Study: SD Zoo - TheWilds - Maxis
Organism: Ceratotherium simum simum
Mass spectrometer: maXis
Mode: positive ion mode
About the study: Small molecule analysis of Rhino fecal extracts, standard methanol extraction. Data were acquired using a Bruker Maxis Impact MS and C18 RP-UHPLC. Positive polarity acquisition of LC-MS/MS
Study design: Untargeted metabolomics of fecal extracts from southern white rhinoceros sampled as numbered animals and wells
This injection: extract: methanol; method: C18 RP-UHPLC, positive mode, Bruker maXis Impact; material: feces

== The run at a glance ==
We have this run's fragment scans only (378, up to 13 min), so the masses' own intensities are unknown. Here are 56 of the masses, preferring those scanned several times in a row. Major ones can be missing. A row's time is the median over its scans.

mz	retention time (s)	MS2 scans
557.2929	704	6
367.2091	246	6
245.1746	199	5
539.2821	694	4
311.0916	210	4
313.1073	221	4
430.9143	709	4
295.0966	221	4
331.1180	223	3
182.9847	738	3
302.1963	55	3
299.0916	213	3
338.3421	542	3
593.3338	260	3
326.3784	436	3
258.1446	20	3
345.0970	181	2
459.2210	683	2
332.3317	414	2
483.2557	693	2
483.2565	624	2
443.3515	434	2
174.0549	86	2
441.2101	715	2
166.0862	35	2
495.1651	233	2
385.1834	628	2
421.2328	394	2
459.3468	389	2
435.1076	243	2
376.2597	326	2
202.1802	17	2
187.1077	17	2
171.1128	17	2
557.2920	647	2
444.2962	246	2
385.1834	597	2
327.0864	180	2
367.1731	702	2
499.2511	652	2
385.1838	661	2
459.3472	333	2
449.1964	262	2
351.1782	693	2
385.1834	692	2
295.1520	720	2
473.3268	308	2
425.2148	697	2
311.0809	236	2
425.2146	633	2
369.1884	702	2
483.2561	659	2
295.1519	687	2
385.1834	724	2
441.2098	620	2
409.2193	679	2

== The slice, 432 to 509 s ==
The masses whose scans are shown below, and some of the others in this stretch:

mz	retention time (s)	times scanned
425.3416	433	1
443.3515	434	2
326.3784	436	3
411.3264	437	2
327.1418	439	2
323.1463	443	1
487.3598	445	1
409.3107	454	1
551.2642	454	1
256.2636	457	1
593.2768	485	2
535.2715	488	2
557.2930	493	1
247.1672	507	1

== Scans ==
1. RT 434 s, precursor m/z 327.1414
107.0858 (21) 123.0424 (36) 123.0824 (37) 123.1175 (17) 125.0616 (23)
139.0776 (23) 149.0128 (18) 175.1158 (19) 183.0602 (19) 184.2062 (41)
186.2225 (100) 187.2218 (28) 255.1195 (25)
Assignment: By mass alone: 123.1175 C9H15+, 107.0858 C8H11+. No confident formula. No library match.

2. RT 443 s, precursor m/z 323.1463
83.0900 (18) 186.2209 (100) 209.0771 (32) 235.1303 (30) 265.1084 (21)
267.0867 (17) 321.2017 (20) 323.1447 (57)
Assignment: Ion formula probably C15H24NaO6+. The call may need more than this one scan. Much of the strong signal is not assigned to this ion.

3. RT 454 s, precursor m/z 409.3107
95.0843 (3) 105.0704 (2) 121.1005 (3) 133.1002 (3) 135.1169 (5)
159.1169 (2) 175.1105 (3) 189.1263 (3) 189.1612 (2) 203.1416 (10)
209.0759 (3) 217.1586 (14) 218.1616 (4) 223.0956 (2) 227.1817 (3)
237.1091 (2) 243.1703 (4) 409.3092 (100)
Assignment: Ion formula probably C28H41O2+.
Annotated peaks:
  m/z 409.3092 C28H41O2+ (precursor)
  m/z 217.1586 C15H21O+ (C13H20O lost)
  m/z 203.1416 C14H19O+
  m/z 189.1263 C13H17O+
  m/z 175.1105 C12H15O+
  m/z 159.1169 C12H15+
  m/z 135.1169 C10H15+
  m/z 133.1002 C10H13+
  m/z 121.1005 C9H13+
  m/z 105.0704 C8H9+
  m/z 95.0843 C7H11+
Ranked candidates for C28H40O2 [M+H]+:
  CC1CC(=O)CC2(C)C1CCC1(C)C2CC=C2C3=C(CCC(C)(C)C3=O)CCC21C, p=0.38
  CC(C)c1cc2c(c(C(C)C)c1O)CCC1C3CCC4(C)CCC(=O)C34CCC21C, p=0.08
  ganodesterone, CC(C)C(C)C=CC(C)C1CCC2C3=CC(=O)C4=CC(=O)CCC4(C)C3CCC21C, p=0.07
  other, p=0.47

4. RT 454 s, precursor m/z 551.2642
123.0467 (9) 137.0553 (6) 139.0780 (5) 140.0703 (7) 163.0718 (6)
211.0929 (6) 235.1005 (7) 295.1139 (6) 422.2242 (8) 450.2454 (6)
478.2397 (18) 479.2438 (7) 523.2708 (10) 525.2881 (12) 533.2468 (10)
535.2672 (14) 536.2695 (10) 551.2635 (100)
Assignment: Ion formula probably C33H35N4O4+. This scan alone may not settle the call.
Annotated peaks:
  m/z 551.2635 C33H35N4O4+ (precursor)
  m/z 523.2708 C32H35N4O3+ (CO lost)
  m/z 478.2397 C32H32NO3+ (CH3N3O lost)
  m/z 450.2454 C31H32NO2+ (C2H3N3O2 lost)
  m/z 422.2242 C28H28N3O+ (C5H7NO3 lost)
  m/z 295.1139 C22H15O+
  m/z 163.0718 C5H11N2O4+
  m/z 140.0703 C7H10NO2+
  m/z 137.0553 C3H9N2O4+

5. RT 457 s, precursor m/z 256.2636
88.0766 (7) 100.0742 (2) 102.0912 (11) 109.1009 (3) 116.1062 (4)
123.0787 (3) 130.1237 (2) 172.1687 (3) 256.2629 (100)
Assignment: Likely Palmitamide, CCCCCCCCCCCCCCCC(N)=O or a close isomer (C16H33NO, [M+H]+).
Annotated peaks:
  m/z 256.2629 C16H34NO+ (precursor)
  m/z 172.1687 C10H22NO+ (C6H12 lost)
  m/z 130.1237 C7H16NO+ (C9H18 lost)
  m/z 116.1062 C6H14NO+ (C10H20 lost)
  m/z 109.1009 C8H13+
  m/z 102.0912 C5H12NO+ (C11H22 lost)
  m/z 88.0766 C4H10NO+ (C12H24 lost)

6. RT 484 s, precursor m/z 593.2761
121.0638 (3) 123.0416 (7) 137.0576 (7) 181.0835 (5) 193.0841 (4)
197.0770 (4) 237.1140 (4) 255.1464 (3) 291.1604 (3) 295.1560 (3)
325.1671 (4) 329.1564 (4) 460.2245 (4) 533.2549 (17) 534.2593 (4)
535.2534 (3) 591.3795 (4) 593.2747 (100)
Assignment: Ion formula probably C32H42NaO9+. This scan alone may not settle the call.
Annotated peaks:
  m/z 593.2747 C32H42NaO9+ (precursor)
  m/z 329.1564 C14H26NaO7+
  m/z 325.1671 C17H25O6+
  m/z 295.1560 C16H23O5+
  m/z 291.1604 C17H23O4+
  m/z 237.1140 C13H17O4+
  m/z 197.0770 C8H14NaO4+
  m/z 193.0841 C9H14NaO3+
  m/z 181.0835 C8H14NaO3+
  m/z 137.0576 C6H10NaO2+
  m/z 121.0638 C8H9O+

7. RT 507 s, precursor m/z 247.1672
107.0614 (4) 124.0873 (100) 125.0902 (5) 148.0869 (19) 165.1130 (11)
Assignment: Ion formula probably C12H19N6+.
Annotated peaks:
  m/z 165.1130 C8H13N4+ (C4H6N2 lost)
  m/z 148.0869 C8H10N3+ (C4H9N3 lost)
  m/z 124.0873 C6H10N3+ (C6H9N3 lost)
  m/z 107.0614 C6H7N2+ (C6H12N4 lost)

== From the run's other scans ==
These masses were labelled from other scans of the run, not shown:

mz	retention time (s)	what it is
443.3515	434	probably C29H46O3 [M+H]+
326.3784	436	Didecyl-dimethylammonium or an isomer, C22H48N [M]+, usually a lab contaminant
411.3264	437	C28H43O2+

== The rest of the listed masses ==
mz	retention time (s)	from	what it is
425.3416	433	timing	probably [M+H-H2O]+ of the molecule that gives 443.3515 (C29H46O3)
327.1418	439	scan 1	unknown
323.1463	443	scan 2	tentatively C15H24NaO6+ (the spectrum may be mixed)
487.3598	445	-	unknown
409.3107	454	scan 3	tentatively C28H41O2+
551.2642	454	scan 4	tentatively C33H35N4O4+
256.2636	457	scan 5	likely Palmitamide or an isomer, C16H33NO [M+H]+, usually a lab contaminant
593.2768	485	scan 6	tentatively C32H42NaO9+
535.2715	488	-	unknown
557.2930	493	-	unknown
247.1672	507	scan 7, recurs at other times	tentatively C12H19N6+ (perhaps background, or a peak's tail)

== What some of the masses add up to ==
- At 434 s, 2 masses probably come from one molecule, C29H46O3: 443.3515 [M+H]+ and 425.3416 [M+H-H2O]+.